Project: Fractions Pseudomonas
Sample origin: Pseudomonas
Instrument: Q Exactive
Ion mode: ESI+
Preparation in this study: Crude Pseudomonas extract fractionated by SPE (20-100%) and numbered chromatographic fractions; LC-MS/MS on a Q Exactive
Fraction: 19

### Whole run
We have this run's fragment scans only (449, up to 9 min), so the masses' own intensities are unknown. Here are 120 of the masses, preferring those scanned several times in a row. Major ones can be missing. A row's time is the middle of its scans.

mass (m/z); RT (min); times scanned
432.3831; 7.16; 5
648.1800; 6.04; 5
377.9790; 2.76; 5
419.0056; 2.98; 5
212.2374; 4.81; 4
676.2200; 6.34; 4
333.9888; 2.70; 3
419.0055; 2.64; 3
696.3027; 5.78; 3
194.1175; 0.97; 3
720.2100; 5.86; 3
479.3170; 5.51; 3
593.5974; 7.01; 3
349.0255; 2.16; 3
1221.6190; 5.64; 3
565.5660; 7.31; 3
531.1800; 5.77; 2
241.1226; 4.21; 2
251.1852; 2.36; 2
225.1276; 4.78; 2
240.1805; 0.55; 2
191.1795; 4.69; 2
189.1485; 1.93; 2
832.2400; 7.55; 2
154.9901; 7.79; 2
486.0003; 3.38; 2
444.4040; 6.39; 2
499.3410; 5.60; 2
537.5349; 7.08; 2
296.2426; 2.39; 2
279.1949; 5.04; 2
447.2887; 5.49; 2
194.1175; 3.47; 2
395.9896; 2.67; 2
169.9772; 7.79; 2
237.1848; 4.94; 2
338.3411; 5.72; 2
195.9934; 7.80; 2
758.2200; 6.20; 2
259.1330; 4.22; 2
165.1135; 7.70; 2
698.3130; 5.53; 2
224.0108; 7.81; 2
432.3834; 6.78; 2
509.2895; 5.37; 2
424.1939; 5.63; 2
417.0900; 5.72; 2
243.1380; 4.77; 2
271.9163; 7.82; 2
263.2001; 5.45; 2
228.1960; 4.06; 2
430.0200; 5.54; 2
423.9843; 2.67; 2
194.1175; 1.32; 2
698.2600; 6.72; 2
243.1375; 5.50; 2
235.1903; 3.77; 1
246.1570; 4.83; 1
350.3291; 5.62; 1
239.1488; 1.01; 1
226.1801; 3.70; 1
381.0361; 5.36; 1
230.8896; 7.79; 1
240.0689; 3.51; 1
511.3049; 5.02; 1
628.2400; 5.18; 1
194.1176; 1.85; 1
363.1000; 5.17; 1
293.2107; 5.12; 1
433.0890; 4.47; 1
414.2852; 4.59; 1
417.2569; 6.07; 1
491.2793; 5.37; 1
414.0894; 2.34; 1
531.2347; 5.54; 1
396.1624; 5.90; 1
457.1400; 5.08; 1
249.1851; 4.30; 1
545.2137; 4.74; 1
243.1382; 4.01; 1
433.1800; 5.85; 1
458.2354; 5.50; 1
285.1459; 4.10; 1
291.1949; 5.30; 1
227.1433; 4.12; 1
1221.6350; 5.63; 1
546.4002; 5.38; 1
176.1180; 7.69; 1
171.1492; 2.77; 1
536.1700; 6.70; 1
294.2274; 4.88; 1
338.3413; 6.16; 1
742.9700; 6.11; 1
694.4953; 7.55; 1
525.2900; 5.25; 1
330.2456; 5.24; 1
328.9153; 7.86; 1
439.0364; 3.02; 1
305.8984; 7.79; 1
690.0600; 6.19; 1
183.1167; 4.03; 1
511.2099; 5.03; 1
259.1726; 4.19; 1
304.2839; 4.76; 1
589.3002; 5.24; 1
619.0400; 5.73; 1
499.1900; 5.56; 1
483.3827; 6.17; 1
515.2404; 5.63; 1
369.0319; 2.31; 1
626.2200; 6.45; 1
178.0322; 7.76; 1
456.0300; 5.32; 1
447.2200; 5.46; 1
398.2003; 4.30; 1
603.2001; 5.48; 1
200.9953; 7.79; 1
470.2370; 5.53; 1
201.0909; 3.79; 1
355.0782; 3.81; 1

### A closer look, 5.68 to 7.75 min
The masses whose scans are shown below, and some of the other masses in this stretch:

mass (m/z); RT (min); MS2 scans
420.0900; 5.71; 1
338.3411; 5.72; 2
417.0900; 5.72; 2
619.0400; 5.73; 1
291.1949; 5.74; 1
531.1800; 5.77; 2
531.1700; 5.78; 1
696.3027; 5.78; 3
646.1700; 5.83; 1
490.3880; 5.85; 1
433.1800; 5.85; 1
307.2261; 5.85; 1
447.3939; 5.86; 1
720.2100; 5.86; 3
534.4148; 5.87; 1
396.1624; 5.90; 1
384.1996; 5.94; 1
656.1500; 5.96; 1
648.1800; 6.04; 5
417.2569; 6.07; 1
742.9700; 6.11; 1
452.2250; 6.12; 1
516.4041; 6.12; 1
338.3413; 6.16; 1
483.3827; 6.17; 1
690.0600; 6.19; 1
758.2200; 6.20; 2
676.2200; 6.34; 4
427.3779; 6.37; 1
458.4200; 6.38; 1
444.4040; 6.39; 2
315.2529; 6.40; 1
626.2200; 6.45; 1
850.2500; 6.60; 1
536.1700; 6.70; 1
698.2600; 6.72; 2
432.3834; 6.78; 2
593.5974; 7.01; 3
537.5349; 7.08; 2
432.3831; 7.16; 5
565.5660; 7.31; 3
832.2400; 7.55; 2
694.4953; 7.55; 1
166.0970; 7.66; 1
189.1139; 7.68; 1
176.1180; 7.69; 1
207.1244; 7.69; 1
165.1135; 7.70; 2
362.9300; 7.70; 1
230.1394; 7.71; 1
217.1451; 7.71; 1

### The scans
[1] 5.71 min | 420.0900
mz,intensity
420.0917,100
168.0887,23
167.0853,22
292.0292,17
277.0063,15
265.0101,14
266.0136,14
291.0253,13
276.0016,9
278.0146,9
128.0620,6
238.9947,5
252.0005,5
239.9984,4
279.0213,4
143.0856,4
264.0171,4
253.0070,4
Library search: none. No formula scored well. Fragments with one fitting formula: 143.0856 C11H11+.

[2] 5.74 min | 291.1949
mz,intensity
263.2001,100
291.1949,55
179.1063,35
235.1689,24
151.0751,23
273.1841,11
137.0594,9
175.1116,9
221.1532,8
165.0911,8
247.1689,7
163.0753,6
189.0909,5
Composition C18H27O3+; not identified further.
Annotated peaks:
- 137.0594 = C8H9O2+
- 151.0751 = C9H11O2+
- 163.0753 = C10H11O2+
- 165.0911 = C10H13O2+
- 175.1116 = C12H15O+
- 179.1063 = C11H15O2+
- 189.0909 = C12H13O2+
- 221.1532 = C14H21O2+ (C4H6O lost)
- 235.1689 = C15H23O2+ (C3H4O lost)
- 247.1689 = C16H23O2+ (C2H4O lost)
- 263.2001 = C17H27O2+ (CO lost)
- 273.1841 = C18H25O2+ (H2O lost)
- 291.1949 = precursor

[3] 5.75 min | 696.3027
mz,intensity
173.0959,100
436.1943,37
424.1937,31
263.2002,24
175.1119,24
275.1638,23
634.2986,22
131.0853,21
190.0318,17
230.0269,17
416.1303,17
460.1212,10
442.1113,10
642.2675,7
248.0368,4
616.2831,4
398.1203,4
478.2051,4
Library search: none. Tentative formulas, best first: C38H50NO7S2+, score 0.32. Fragments with one fitting formula: 131.0853 C10H11+.

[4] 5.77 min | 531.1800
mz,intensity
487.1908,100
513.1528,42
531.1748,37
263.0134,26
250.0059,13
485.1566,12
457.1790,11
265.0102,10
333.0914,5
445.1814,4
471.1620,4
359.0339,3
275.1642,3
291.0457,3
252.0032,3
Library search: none. No formula scored well. Precursor loses CO2 to 487.1908, C2H2O3 to 457.1790.

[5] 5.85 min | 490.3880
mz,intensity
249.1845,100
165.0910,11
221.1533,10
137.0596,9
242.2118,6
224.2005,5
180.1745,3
Best ion formula, uncertain: C30H52NO4+.
Annotated peaks:
- 137.0596 = C8H9O2+
- 165.0910 = C10H13O2+
- 221.1533 = C14H21O2+
- 224.2005 = C14H26NO+
- 242.2118 = C14H28NO2+
- 249.1845 = C16H25O2+

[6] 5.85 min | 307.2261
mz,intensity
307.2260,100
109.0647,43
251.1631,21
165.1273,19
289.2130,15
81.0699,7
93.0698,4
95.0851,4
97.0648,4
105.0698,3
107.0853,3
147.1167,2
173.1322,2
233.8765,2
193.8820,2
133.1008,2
Composition C19H31O3+; not identified further.
Annotated peaks:
- 81.0699 = C6H9+
- 93.0698 = C7H9+
- 95.0851 = C7H11+
- 97.0648 = C6H9O+
- 105.0698 = C8H9+
- 107.0853 = C8H11+
- 109.0647 = C7H9O+
- 133.1008 = C10H13+
- 147.1167 = C11H15+
- 165.1273 = C11H17O+
- 173.1322 = C13H17+
- 251.1631 = C15H23O3+ (C4H8 lost)
- 307.2260 = precursor

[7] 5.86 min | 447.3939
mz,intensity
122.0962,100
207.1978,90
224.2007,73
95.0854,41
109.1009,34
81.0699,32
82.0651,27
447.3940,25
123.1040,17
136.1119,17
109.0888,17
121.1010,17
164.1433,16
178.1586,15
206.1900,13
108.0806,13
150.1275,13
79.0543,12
Best ion formula, uncertain: C28H51N2O2+.
Annotated peaks:
- 79.0543 = C6H7+
- 81.0699 = C6H9+
- 82.0651 = C5H8N+
- 95.0854 = C7H11+
- 108.0806 = C7H10N+
- 109.1009 = C8H13+
- 121.1010 = C9H13+
- 122.0962 = C8H12N+
- 136.1119 = C9H14N+
- 150.1275 = C10H16N+
- 164.1433 = C11H18N+
- 178.1586 = C12H20N+
- 206.1900 = C14H24N+
- 224.2007 = C14H26NO+
- 447.3940 = precursor

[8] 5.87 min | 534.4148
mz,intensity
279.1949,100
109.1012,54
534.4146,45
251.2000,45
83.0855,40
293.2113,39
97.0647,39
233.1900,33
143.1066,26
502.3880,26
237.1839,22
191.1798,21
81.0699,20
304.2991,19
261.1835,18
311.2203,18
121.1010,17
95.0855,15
Best ion formula, uncertain: C32H56NO5+.
Annotated peaks:
- 81.0699 = C6H9+
- 83.0855 = C6H11+
- 95.0855 = C7H11+
- 97.0647 = C6H9O+
- 109.1012 = C8H13+
- 121.1010 = C9H13+
- 143.1066 = C8H15O2+
- 191.1798 = C14H23+
- 233.1900 = C16H25O+
- 237.1839 = C15H25O2+
- 251.2000 = C16H27O2+
- 261.1835 = C17H25O2+
- 279.1949 = C17H27O3+
- 293.2113 = C18H29O3+
- 304.2991 = C21H38N+
- 311.2203 = C18H31O4+
- 502.3880 = C31H52NO4+ (CH4O lost)
- 534.4146 = precursor

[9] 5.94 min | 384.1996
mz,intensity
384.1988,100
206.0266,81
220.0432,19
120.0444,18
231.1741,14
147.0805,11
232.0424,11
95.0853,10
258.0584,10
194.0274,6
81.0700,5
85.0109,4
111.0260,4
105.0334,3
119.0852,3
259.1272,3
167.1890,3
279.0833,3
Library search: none. Tentative formulas, best first: C23H30NO2S+, score 0.16; C17H31NNaO7+, score 0.14. Fragments with one fitting formula: 95.0853 C7H11+, 81.0700 C6H9+.

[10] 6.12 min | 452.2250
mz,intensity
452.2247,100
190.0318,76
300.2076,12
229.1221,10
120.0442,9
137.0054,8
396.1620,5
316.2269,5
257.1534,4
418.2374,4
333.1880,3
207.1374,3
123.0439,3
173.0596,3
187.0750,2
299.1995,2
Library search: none. Tentative formulas, best first: C27H34NO3S+, score 0.65. Top candidate: [M+H]+ of C27H33NO3S. Under C27H34NO3S+: peaks explained: 418.2374 C27H32NO3+, 396.1620 C23H26NO3S+, 333.1880 C20H29O2S+, 316.2269 C20H30NO2+, 257.1534 C17H21O2+, 229.1221 C15H17O2+, 207.1374 C13H19O2+, 190.0318 C10H8NOS+, 137.0054 C7H5OS+, 120.0442 C7H6NO+.

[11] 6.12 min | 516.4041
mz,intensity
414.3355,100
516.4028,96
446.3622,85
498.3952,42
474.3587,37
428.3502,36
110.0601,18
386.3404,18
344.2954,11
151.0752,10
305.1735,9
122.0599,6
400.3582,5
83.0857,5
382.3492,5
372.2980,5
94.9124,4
Best ion formula, uncertain: C32H54NO4+.
Annotated peaks:
- 83.0857 = C6H11+
- 110.0601 = C6H8NO+
- 122.0599 = C7H8NO+
- 151.0752 = C9H11O2+
- 305.1735 = C18H25O4+
- 344.2954 = C23H38NO+
- 386.3404 = C26H44NO+
- 400.3582 = C27H46NO+
- 414.3355 = C27H44NO2+
- 428.3502 = C28H46NO2+ (C4H8O2 lost)
- 446.3622 = C28H48NO3+ (C4H6O lost)
- 474.3587 = C29H48NO4+ (C3H6 lost)
- 498.3952 = C32H52NO3+ (H2O lost)
- 516.4028 = precursor

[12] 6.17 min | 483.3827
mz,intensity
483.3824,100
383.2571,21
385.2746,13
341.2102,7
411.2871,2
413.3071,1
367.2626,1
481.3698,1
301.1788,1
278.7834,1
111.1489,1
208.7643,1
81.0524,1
Level 4: C32H50O3 | [M+H]+.
Annotated peaks:
- 301.1788 = C19H25O3+
- 341.2102 = C22H29O3+
- 367.2626 = C25H35O2+
- 383.2571 = C25H35O3+
- 385.2746 = C25H37O3+ (C7H14 lost)
- 411.2871 = C27H39O3+ (C5H12 lost)
- 483.3824 = precursor

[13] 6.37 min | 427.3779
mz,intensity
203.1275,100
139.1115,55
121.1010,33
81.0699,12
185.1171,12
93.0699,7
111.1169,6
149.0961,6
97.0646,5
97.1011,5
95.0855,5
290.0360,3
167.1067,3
Ion C26H51O4+, likely [M+H]+ of C26H50O4; structure open. Class: Fatty Acyls.
Annotated peaks:
- 81.0699 = C6H9+
- 93.0699 = C7H9+
- 95.0855 = C7H11+
- 97.0646 = C6H9O+
- 97.1011 = C7H13+
- 111.1169 = C8H15+
- 121.1010 = C9H13+
- 139.1115 = C9H15O+
- 149.0961 = C10H13O+
- 185.1171 = C10H17O3+
- 203.1275 = C10H19O4+
Possible structures for C26H50O4 [M+H]+ (probability):
- 23% bis (2ethylhexyl) sebacate, CCCCC(CC)COC(=O)CCCCCCCCC(=O)OCC(CC)CCCC
- 9% Dioctyl sebacate, CCCCCCCCOC(=O)CCCCCCCCC(=O)OCCCCCCCC
- 5% 10-O-(2-ethylhexyl) 1-O-octyl decanedioate, CCCCCCCCOC(=O)CCCCCCCCC(=O)OCC(CC)CCCC
- 4% bis(6-methylheptyl) decanedioate, CC(C)CCCCCOC(=O)CCCCCCCCC(=O)OCCCCCC(C)C
- 59% not listed

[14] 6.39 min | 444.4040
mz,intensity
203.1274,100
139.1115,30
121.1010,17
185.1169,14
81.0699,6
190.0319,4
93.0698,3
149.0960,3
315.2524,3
Appears at about the same time as scan 13, and together they fit one molecule, C26H50O4, as [M+H]+ there and [M+NH4]+ here. So this ion is probably C26H54NO4+.
Annotated peaks:
- 81.0699 = C6H9+
- 121.1010 = C9H13+
- 139.1115 = C9H15O+
- 185.1169 = C10H17O3+
- 203.1274 = C10H19O4+
Possible structures for C26H50O4 [M+NH4]+ (probability):
- 22% bis (2ethylhexyl) sebacate, CCCCC(CC)COC(=O)CCCCCCCCC(=O)OCC(CC)CCCC
- 8% Dioctyl sebacate, CCCCCCCCOC(=O)CCCCCCCCC(=O)OCCCCCCCC
- 70% not listed

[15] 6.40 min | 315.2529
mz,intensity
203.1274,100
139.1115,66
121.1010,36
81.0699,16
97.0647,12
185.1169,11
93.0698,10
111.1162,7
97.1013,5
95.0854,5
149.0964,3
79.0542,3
Level 2: Dibutyl sebacate | C18H34O4 | [M+H]+ | CCCCOC(=O)CCCCCCCCC(=O)OCCCC.
Annotated peaks:
- 79.0542 = C6H7+
- 81.0699 = C6H9+
- 93.0698 = C7H9+
- 95.0854 = C7H11+
- 97.0647 = C6H9O+
- 97.1013 = C7H13+
- 111.1162 = C8H15+
- 121.1010 = C9H13+
- 139.1115 = C9H15O+
- 149.0964 = C10H13O+
- 185.1169 = C10H17O3+
- 203.1274 = C10H19O4+

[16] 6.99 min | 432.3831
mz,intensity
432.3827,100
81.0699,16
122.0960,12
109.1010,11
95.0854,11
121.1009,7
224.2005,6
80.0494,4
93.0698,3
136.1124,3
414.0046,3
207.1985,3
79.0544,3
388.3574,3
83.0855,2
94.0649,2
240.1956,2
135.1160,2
Best ion formula, uncertain: C28H50NO2+.
Annotated peaks:
- 79.0544 = C6H7+
- 80.0494 = C5H6N+
- 81.0699 = C6H9+
- 83.0855 = C6H11+
- 93.0698 = C7H9+
- 94.0649 = C6H8N+
- 95.0854 = C7H11+
- 109.1010 = C8H13+
- 121.1009 = C9H13+
- 122.0960 = C8H12N+
- 135.1160 = C10H15+
- 136.1124 = C9H14N+
- 224.2005 = C14H26NO+
- 240.1956 = C14H26NO2+
- 388.3574 = C26H46NO+ (C2H4O lost)
- 432.3827 = precursor

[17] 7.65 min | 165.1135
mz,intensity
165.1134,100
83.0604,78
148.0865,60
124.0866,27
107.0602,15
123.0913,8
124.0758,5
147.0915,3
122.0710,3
Composition C8H13N4+; not identified further.
Annotated peaks:
- 83.0604 = C4H7N2+ (C4H6N2 lost)
- 107.0602 = C6H7N2+ (C2H6N2 lost)
- 123.0913 = C7H11N2+ (CH2N2 lost)
- 124.0866 = C6H10N3+ (C2H3N lost)
- 148.0865 = C8H10N3+ (NH3 lost)
- 165.1134 = precursor

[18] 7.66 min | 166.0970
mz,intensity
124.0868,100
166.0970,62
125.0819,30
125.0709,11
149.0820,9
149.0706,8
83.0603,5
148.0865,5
Composition C8H12N3O+; not identified further.
Annotated peaks:
- 83.0603 = C4H7N2+ (C4H5NO lost)
- 124.0868 = C6H10N3+ (C2H2O lost)
- 125.0709 = C6H9N2O+ (C2H3N lost)
- 148.0865 = C8H10N3+ (H2O lost)
- 149.0706 = C8H9N2O+ (NH3 lost)
- 166.0970 = precursor

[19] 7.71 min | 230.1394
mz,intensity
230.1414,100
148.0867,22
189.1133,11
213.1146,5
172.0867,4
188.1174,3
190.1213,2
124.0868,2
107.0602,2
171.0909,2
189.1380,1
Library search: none. Tentative formulas, best first: C12H16N5+, score 0.89. Under C12H16N5+: assigned product ions: 189.1133 C10H13N4+, 188.1174 C11H14N3+, 172.0867 C10H10N3+, 171.0909 C11H11N2+, 148.0867 C8H10N3+, 124.0868 C6H10N3+, 107.0602 C6H7N2+.

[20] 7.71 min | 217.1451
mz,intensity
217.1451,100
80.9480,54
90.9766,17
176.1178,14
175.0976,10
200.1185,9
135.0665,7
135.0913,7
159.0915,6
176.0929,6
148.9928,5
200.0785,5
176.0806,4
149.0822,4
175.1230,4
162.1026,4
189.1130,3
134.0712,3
Composition C12H17N4+; not identified further. This ion alone may not settle the call.

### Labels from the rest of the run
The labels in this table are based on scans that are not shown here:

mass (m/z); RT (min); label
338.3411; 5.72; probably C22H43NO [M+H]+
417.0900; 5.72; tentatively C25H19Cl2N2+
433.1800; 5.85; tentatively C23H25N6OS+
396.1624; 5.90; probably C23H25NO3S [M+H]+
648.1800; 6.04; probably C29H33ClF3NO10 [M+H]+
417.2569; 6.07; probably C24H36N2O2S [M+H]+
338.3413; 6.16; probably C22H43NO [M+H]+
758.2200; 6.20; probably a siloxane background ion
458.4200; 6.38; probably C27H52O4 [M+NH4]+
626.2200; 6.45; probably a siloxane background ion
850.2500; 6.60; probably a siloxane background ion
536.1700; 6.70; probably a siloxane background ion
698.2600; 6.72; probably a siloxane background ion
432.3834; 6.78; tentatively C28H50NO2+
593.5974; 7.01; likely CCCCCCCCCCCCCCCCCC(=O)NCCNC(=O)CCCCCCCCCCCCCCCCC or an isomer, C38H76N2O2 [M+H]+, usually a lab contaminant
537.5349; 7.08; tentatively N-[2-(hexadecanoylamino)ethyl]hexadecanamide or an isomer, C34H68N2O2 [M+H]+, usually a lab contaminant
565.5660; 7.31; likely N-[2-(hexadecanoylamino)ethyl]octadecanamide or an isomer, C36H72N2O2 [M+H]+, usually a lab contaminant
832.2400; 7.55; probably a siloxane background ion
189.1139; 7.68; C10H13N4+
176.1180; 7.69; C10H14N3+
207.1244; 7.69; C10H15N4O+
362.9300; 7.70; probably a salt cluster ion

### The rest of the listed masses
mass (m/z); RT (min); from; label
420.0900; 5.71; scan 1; unknown
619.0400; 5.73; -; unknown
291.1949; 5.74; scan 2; C18H27O3+
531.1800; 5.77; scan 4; unknown
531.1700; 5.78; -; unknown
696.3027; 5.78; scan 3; unknown
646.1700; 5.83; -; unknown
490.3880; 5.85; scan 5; tentatively C30H52NO4+
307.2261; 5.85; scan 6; C19H31O3+
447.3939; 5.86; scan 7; tentatively C28H51N2O2+
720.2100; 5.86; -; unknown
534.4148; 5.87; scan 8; tentatively C32H56NO5+
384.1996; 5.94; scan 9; unknown
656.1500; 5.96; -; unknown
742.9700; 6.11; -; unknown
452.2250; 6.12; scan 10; unknown
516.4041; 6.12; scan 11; tentatively C32H54NO4+
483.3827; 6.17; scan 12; probably C32H50O3 [M+H]+
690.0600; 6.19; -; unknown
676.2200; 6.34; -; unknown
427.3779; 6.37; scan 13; probably C26H50O4 [M+H]+
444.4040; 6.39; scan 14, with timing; probably [M+NH4]+ of the molecule that gives 427.3779 (C26H50O4)
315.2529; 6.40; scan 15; putatively Dibutyl sebacate, C18H34O4 [M+H]+, usually a lab contaminant
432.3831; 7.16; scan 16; tentatively C28H50NO2+
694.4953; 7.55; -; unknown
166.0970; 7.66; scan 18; C8H12N3O+
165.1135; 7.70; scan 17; C8H13N4+
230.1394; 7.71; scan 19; unknown
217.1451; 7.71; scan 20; probably C12H17N4+

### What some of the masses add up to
- At 6.37 min, 2 masses probably come from one molecule, C26H50O4: 427.3779 [M+H]+ and 444.4040 [M+NH4]+.